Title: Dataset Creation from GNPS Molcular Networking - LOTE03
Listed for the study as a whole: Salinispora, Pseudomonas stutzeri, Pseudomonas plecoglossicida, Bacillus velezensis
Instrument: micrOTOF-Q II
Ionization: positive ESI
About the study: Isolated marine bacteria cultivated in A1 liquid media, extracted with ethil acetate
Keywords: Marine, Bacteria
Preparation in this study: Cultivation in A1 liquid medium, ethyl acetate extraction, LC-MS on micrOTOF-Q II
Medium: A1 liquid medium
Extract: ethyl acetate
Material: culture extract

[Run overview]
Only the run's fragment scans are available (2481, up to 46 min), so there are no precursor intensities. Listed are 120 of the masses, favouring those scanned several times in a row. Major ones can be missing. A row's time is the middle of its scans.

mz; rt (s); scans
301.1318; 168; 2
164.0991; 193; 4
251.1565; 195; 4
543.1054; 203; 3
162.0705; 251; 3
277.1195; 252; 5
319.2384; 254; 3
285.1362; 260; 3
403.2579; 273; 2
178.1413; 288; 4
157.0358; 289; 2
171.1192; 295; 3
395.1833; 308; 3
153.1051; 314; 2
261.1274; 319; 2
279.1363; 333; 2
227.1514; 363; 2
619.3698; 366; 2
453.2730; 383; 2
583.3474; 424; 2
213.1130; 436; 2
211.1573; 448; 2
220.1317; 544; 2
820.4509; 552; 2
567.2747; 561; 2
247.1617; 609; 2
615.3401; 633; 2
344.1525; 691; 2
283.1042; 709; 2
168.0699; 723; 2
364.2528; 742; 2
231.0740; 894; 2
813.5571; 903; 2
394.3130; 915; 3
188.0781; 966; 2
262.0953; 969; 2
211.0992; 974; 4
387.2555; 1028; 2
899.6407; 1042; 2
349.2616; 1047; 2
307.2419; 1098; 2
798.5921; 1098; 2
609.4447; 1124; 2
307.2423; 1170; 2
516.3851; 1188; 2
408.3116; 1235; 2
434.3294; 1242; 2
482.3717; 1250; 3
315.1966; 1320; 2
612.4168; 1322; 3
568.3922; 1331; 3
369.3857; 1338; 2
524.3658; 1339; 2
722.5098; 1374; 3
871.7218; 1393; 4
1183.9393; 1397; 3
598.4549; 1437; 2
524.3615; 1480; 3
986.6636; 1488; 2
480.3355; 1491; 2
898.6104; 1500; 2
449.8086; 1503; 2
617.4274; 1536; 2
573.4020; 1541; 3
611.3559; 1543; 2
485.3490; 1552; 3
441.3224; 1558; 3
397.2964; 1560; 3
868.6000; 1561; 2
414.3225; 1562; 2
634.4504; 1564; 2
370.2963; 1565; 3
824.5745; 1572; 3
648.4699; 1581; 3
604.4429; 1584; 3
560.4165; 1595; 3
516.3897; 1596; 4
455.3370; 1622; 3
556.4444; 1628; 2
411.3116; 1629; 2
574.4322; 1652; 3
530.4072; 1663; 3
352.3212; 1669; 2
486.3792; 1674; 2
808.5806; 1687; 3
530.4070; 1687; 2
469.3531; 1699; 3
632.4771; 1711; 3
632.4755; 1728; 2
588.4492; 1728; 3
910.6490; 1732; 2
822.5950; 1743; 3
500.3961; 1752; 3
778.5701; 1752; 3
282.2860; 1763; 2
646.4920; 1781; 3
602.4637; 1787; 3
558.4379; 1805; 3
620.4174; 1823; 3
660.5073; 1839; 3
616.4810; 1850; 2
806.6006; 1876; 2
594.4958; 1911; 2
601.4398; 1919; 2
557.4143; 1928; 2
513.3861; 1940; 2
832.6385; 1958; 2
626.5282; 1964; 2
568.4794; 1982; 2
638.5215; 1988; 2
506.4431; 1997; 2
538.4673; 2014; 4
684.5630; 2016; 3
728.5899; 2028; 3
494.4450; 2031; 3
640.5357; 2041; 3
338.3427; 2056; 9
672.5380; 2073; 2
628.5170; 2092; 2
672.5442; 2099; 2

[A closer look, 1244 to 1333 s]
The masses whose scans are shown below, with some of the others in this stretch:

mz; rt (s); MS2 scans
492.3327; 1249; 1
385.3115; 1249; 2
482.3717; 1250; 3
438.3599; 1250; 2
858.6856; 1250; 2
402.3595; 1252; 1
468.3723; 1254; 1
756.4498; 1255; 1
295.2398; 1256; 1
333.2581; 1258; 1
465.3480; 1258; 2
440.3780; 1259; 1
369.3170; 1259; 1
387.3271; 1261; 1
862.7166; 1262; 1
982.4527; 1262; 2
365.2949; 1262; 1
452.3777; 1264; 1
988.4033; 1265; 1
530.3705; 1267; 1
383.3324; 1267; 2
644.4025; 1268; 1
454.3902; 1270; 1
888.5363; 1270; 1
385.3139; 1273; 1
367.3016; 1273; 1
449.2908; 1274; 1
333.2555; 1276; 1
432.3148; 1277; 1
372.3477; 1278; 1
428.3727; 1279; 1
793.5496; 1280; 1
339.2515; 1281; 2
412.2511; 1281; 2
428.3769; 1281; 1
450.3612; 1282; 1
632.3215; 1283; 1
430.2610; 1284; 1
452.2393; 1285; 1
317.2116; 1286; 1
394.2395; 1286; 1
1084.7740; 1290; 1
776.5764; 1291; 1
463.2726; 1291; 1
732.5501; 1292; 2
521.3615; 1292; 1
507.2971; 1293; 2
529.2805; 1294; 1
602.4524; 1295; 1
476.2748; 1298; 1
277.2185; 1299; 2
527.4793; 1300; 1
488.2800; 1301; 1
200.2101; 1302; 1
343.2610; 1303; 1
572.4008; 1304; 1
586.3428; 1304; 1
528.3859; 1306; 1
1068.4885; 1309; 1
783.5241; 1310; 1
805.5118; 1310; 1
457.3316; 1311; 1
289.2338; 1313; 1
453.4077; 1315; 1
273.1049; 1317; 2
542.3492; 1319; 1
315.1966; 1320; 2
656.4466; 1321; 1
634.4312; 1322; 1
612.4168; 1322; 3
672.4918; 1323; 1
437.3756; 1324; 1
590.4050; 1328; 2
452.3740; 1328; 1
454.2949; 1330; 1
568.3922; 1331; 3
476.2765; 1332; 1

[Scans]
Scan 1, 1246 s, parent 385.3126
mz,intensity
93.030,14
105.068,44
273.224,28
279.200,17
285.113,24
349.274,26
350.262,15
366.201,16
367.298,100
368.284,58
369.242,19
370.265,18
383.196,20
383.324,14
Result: Mass differences fit NH3 to 368.284, H2O to 367.298. Formula: undetermined. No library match.

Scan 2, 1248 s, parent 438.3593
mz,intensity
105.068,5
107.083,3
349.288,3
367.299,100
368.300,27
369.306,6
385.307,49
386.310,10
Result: Ion C26H48NO4+, likely [M+NH4]+ of C26H44O4; structure open. (p = 0.90). Likely class: Steroids and steroid derivatives.
Possible structures for C26H44O4 [M+NH4]+ (probability): CCC(=O)CCC(C)C1CCC2C3C(O)CC4CC(O)CCC4(C)C3CC(O)C12C, p=18% | CC(CCCC(C)(C)O)C1CCC2C(=CC=C3CC(O)C(O)C(O)C3)CCCC21C, p=3% | not listed, p=79%
Assigned peaks: m/z 385.307 C26H41O2+ (loss of 2 H2O + NH3) | m/z 367.299 C26H39O+ | m/z 105.068 C8H9+

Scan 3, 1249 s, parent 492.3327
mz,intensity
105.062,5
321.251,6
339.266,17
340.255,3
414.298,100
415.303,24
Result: The ion is C28H46NO6+. (p = 1.00). Likely class: Steroids and steroid derivatives.
Assigned peaks: m/z 339.266 C24H35O+ (loss of C4H11NO5)

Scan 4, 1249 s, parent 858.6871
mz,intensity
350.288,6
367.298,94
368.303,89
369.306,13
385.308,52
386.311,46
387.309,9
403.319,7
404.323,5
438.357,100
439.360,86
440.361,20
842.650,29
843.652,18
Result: Comes out with scan 2, and the two masses fit one molecule, C26H44O4, as [M+NH4]+ there and [2M+NH4]+ here. That would make the ion C52H92NO8+.
Assigned peaks: m/z 842.650 C51H88NO8+ (loss of CH4) | m/z 439.360 C30H47O2+ | m/z 438.357 C26H48NO4+ | m/z 403.319 C26H43O3+ | m/z 385.308 C26H41O2+ | m/z 367.298 C26H39O+

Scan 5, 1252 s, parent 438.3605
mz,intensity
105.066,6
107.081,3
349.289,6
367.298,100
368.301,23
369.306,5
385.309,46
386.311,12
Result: Ion C26H48NO4+, likely [M+NH4]+ of C26H44O4; structure open. (p = 0.90). Likely class: Steroids and steroid derivatives.
Possible structures for C26H44O4 [M+NH4]+ (probability): CCC(=O)CCC(C)C1CCC2C3C(O)CC4CC(O)CCC4(C)C3CC(O)C12C, p=18% | CC(CCCC(C)(C)O)C1CCC2C(=CC=C3CC(O)C(O)C(O)C3)CCCC21C, p=3% | not listed, p=79%
Assigned peaks: m/z 385.309 C26H41O2+ (loss of 2 H2O + NH3) | m/z 367.298 C26H39O+ | m/z 349.289 C26H37+

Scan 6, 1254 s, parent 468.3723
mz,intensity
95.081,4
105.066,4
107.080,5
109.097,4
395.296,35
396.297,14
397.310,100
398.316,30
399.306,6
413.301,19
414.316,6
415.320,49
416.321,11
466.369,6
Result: Tentatively trihydroxycholestanoic acid, CC(CCCC(C)C1CCC2C3C(O)CC4CC(O)CCC4(C)C3CC(O)C12C)C(=O)O or a related isomer (C27H46O5, [M+NH4]+). (p = 0.59). Likely class: Steroids and steroid derivatives.
Assigned peaks: m/z 415.320 C27H43O3+ (loss of 2 H2O + NH3) | m/z 397.310 C27H41O2+

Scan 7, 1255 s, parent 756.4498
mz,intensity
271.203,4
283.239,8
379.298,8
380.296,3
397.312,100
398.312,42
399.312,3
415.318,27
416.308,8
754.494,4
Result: Tentatively Melongoside F, CC1CCC2(OC1)OC1CC3C4CC=C5CC(OC6OC(CO)C(O)C(O)C6OC6OC(CO)C(O)C(O)C6O)CCC5(C)C4CCC3(C)C1C2C or a related isomer (C39H62O13, [M+NH4]+). (p = 0.51). Likely class: Steroids and steroid derivatives.
Possible structures for C39H62O13 [M+NH4]+ (probability): Melongoside F, CC1CCC2(OC1)OC1CC3C4CC=C5CC(OC6OC(CO)C(O)C(O)C6OC6OC(CO)C(O)C(O)C6O)CCC5(C)C4CCC3(C)C1C2C, p=28% | Funkioside C, CC1CCC2(OC1)OC1CC3C4CC=C5CC(OC6OC(CO)C(OC7OC(CO)C(O)C(O)C7O)C(O)C6O)CCC5(C)C4CCC3(C)C1C2C, p=25% | CC1CCC2(OC1)OC1CC3C4CC=C5CC(OC6OC(CO)C(O)C(OC7OC(CO)C(O)C(O)C7O)C6O)CCC5(C)C4CCC3(C)C1C2C, p=18% | not listed, p=29%
Assigned peaks: m/z 415.318 C27H43O3+ | m/z 397.312 C27H41O2+ | m/z 379.298 C27H39O+ | m/z 283.239 C21H31+

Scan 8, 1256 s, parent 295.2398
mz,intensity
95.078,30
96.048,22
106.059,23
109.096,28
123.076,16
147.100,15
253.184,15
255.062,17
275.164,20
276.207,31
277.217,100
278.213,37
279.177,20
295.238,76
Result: Mass differences fit NH3 to 278.213. Formula: undetermined. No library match.

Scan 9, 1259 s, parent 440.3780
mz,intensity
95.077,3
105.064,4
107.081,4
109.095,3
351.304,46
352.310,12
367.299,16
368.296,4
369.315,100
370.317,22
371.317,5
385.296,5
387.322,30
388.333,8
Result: Tentative formulas, best first: C26H50NO4+, score 0.23. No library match.

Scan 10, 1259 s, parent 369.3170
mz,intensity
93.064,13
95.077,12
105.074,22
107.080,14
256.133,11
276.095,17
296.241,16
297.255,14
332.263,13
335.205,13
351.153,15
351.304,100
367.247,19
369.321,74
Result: Mass differences fit H2O to 351.304. Tentative formulas, best first: C26H41O+, score 0.50; C21H41N2O3+, score 0.37. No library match.

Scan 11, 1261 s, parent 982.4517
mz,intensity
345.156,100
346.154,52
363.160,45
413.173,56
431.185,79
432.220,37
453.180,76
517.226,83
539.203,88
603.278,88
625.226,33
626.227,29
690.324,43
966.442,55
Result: Tentative composition C44H72NO23+. This ion alone may not settle the call. (p = 0.65).
Assigned peaks: m/z 690.324 C28H52NO18+ | m/z 626.227 C25H40NO17+ | m/z 625.226 C22H41O20+ | m/z 413.173 C27H25O4+ | m/z 363.160 C23H23O4+ | m/z 345.156 C16H25O8+

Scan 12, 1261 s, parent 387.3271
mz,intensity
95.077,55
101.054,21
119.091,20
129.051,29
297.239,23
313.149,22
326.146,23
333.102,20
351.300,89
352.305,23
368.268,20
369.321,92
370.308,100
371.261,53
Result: Formula: undetermined. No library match.

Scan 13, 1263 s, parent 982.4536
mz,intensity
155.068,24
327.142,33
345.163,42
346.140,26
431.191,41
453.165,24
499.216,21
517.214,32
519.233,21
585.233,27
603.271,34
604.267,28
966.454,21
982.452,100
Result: Tentative composition C44H72NO23+. This ion alone may not settle the call. (p = 0.70).
Assigned peaks: m/z 982.452 precursor | m/z 604.267 C27H42NO14+ | m/z 603.271 C28H43O14+ | m/z 585.233 C24H41O16+ | m/z 431.191 C20H31O10+ | m/z 345.163 C27H21+

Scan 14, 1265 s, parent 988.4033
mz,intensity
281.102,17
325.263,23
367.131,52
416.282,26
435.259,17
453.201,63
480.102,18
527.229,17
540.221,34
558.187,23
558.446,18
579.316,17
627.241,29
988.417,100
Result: Tentative composition C44H68NaO23+. What was isolated is the M+1 isotope of that ion. (p = 0.52)

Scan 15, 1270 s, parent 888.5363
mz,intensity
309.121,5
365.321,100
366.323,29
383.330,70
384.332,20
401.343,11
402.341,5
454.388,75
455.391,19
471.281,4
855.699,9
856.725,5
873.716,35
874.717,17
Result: Tentative composition C45H78NO16+. (p = 0.53).
Assigned peaks: m/z 454.388 C27H52NO4+ | m/z 402.341 C26H44NO2+ | m/z 401.343 C27H45O2+ | m/z 383.330 C27H43O+ | m/z 365.321 C27H41+

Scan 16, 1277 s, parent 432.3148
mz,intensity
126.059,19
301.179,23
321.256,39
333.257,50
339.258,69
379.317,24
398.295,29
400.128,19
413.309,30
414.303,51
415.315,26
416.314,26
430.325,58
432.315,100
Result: Mass differences fit H2O to 414.303. Formula: undetermined. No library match.

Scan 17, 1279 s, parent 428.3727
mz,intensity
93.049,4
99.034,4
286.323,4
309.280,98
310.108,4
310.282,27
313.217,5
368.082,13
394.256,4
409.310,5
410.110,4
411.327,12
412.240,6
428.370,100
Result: Tentative composition C25H50NO4+. A better scan would help confirm this. (p = 0.82).
Assigned peaks: m/z 428.370 precursor | m/z 309.280 C20H37O2+ (loss of C5H13NO2)

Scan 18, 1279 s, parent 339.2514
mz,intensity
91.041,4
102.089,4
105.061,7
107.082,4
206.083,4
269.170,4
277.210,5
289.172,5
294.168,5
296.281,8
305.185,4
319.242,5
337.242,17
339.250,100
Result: Mass differences fit HF to 319.242. Formula: undetermined. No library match.

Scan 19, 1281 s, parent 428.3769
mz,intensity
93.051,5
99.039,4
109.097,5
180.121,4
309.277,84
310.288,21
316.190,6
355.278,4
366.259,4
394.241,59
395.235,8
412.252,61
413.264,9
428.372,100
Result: Tentative composition C25H50NO4+.

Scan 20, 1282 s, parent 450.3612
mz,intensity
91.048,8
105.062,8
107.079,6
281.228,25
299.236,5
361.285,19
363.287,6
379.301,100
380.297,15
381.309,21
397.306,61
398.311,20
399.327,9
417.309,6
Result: Tentative composition C27H48NO4+. (p = 0.59).
Assigned peaks: m/z 397.306 C27H41O2+ (loss of 2 H2O + NH3) | m/z 380.297 C26H38NO+ | m/z 379.301 C27H39O+ | m/z 361.285 C27H37+

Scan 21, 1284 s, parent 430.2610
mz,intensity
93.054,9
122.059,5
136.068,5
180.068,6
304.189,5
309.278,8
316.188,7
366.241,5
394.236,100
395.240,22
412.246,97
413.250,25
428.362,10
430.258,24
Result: Mass differences fit H2O to 412.246, 2 H2O to 394.236. Small ions: 93.054 C3H9O3+. Formula: undetermined. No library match.

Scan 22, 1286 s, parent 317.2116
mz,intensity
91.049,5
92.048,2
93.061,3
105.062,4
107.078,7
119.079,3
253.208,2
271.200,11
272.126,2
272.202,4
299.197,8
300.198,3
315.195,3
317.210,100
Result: Tentative composition C20H29O3+. A better scan would help confirm this.

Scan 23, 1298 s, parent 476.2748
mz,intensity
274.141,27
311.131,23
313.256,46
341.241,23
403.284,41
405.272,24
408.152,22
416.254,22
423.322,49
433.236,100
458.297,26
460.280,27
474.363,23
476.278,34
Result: Mass differences fit C2H4O2 to 416.254. Formula: undetermined. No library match.

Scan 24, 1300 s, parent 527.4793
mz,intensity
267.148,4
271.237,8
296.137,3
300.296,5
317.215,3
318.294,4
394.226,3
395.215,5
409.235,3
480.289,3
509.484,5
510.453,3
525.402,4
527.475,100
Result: Mass differences fit NH3 to 510.453. Formula: undetermined. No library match.

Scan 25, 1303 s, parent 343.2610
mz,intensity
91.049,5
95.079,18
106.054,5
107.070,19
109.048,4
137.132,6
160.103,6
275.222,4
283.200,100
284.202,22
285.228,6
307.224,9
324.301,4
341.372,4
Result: Tentative formulas, best first: C18H35N2O4+, score 0.30. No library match.

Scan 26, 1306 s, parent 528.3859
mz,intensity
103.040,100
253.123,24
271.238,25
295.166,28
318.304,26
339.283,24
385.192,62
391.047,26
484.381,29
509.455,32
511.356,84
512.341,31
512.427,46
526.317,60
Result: Mass differences fit NH3 to 511.356. Formula: undetermined. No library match.

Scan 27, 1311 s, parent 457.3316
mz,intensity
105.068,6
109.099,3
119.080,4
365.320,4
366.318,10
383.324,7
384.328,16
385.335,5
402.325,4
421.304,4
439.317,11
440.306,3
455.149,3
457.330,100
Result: Mass differences fit NH3 to 440.306, H2O to 439.317. Formula: undetermined. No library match.

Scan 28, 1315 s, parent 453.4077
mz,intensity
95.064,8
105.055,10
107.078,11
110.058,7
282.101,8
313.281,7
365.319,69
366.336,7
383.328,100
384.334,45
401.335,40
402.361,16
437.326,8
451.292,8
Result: Tentative formulas, best first: C27H53N2O3+, score 0.50. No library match.

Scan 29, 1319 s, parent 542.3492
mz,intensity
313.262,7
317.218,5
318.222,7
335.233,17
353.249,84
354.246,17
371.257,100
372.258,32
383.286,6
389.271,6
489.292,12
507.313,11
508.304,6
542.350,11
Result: Ion C32H48NO6+, likely [M+NH4]+ of C32H44O6; structure open. (p = 0.91).
Assigned peaks: m/z 542.350 precursor | m/z 508.304 C31H42NO5+ | m/z 507.313 C32H43O5+ (loss of H2O + NH3) | m/z 389.271 C24H37O4+ (loss of C8H11NO2) | m/z 371.257 C24H35O3+ (loss of C8H13NO3) | m/z 354.246 C23H32NO2+ (loss of C9H16O4) | m/z 353.249 C24H33O2+ (loss of C8H15NO4) | m/z 318.222 C23H28N+

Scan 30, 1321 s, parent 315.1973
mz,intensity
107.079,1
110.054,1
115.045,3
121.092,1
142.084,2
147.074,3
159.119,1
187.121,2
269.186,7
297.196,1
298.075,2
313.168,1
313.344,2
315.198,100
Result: Tentative composition C20H27O3+. A better scan would help confirm this.

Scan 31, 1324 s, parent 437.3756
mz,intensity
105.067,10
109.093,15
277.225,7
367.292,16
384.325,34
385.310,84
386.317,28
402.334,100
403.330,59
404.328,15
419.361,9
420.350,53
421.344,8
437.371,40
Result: Tentative composition C26H49N2O3+. (p = 0.59).
Assigned peaks: m/z 437.371 precursor | m/z 421.344 C25H45N2O3+ (loss of CH4) | m/z 420.350 C26H46NO3+ (loss of NH3) | m/z 419.361 C26H47N2O2+ (loss of H2O) | m/z 403.330 C25H43N2O2+ | m/z 402.334 C26H44NO2+ (loss of H2O + NH3) | m/z 384.325 C26H42NO+ (loss of 2 H2O + NH3) | m/z 367.292 C21H39N2O3+ (loss of C5H10) | m/z 277.225 C17H29N2O+ (loss of C9H20O2) | m/z 105.067 C3H9N2O2+

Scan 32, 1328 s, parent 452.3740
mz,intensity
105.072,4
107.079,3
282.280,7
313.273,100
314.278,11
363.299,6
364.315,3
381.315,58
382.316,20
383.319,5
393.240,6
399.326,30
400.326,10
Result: Tentative composition C27H50NO4+. (p = 0.70). Likely class: Steroids and steroid derivatives.
Assigned peaks: m/z 400.326 C26H42NO2+ | m/z 399.326 C27H43O2+ (loss of 2 H2O + NH3) | m/z 381.315 C27H41O+ | m/z 313.273 C19H37O3+ (loss of C8H13NO) | m/z 282.280 C18H36NO+ (loss of C9H14O3)

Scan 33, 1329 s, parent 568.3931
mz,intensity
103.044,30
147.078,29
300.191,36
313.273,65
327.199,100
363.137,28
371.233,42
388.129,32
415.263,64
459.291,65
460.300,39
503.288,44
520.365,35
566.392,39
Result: Formula: undetermined. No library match.

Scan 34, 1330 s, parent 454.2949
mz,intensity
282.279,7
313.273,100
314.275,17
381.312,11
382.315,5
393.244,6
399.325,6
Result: Lipid: LPE 16:0 (C21H44NO7P, [M+H]+).
Assigned peaks: m/z 393.244 C19H38O6P+ (loss of C2H7NO) | m/z 313.273 C19H37O3+ (loss of C2H8NO4P) | m/z 282.279 C18H36NO+ (loss of C3H9O6P)

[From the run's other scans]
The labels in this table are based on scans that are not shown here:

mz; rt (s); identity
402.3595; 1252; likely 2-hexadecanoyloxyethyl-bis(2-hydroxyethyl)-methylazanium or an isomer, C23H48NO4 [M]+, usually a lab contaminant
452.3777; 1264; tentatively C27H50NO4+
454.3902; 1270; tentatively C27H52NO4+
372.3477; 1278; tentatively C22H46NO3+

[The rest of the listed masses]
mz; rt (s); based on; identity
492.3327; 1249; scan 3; C28H46NO6+
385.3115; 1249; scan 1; unlabelled
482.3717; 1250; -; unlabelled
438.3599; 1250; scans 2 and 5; probably C26H44O4 [M+NH4]+
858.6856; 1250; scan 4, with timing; probably [2M+NH4]+ of the molecule that gives 438.3599 (C26H44O4)
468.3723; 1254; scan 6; tentatively trihydroxycholestanoic acid or an isomer, C27H46O5 [M+NH4]+
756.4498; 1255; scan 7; tentatively Melongoside F or an isomer, C39H62O13 [M+NH4]+
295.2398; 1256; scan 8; unlabelled
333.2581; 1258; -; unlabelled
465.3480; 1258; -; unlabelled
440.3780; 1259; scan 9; unlabelled
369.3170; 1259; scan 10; unlabelled
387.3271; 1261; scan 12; unlabelled
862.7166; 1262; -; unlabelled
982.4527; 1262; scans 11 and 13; tentatively C44H72NO23+
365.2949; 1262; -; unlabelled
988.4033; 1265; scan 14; perhaps an isotope peak of C44H68NaO23+
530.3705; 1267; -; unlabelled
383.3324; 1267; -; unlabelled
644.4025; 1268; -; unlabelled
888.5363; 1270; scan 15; tentatively C45H78NO16+
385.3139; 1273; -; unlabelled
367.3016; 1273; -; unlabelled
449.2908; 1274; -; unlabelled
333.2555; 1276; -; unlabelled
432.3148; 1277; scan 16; unlabelled
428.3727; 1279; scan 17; tentatively C25H50NO4+
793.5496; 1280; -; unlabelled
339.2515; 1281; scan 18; unlabelled
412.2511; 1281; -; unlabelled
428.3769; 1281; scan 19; tentatively C25H50NO4+
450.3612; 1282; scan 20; tentatively C27H48NO4+
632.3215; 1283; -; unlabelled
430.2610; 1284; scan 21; unlabelled
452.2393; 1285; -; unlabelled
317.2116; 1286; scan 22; tentatively C20H29O3+
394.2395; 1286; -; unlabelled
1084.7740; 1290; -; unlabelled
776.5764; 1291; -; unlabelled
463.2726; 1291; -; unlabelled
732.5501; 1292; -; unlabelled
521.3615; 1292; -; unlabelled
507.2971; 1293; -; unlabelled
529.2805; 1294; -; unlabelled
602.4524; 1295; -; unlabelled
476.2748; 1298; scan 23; unlabelled
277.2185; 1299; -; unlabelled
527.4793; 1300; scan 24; unlabelled
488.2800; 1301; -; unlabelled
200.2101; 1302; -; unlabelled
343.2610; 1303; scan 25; unlabelled
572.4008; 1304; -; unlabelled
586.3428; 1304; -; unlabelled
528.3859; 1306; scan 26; unlabelled
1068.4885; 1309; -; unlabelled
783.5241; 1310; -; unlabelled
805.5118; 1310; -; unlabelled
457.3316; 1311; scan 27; unlabelled
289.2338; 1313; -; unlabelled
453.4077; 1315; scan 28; unlabelled
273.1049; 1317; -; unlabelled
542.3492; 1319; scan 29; probably C32H44O6 [M+NH4]+
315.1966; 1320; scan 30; tentatively C20H27O3+
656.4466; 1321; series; probably an ethoxylated polymer, in a series 44.026 Da apart in neutral mass
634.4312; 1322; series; probably an ethoxylated polymer, in a series 44.026 Da apart in neutral mass
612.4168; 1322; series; probably an ethoxylated polymer, in a series 44.026 Da apart in neutral mass
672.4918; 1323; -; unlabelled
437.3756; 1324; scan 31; tentatively C26H49N2O3+
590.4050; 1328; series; probably an ethoxylated polymer, in a series 44.026 Da apart in neutral mass
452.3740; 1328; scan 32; tentatively C27H50NO4+
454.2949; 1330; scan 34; LPE 16:0, C21H44NO7P [M+H]+
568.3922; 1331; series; probably an ethoxylated polymer, in a series 44.026 Da apart in neutral mass
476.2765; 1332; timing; probably [M+Na]+ of the molecule that gives 454.2949 (LPE 16:0)

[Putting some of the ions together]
- At 1250 s, 2 masses probably come from one molecule, C26H44O4: 438.3599 [M+NH4]+ and 858.6856 [2M+NH4]+.
- At 1330 s, 2 masses probably come from one molecule, LPE 16:0 (C21H44NO7P): 454.2949 [M+H]+ and 476.2765 [M+Na]+.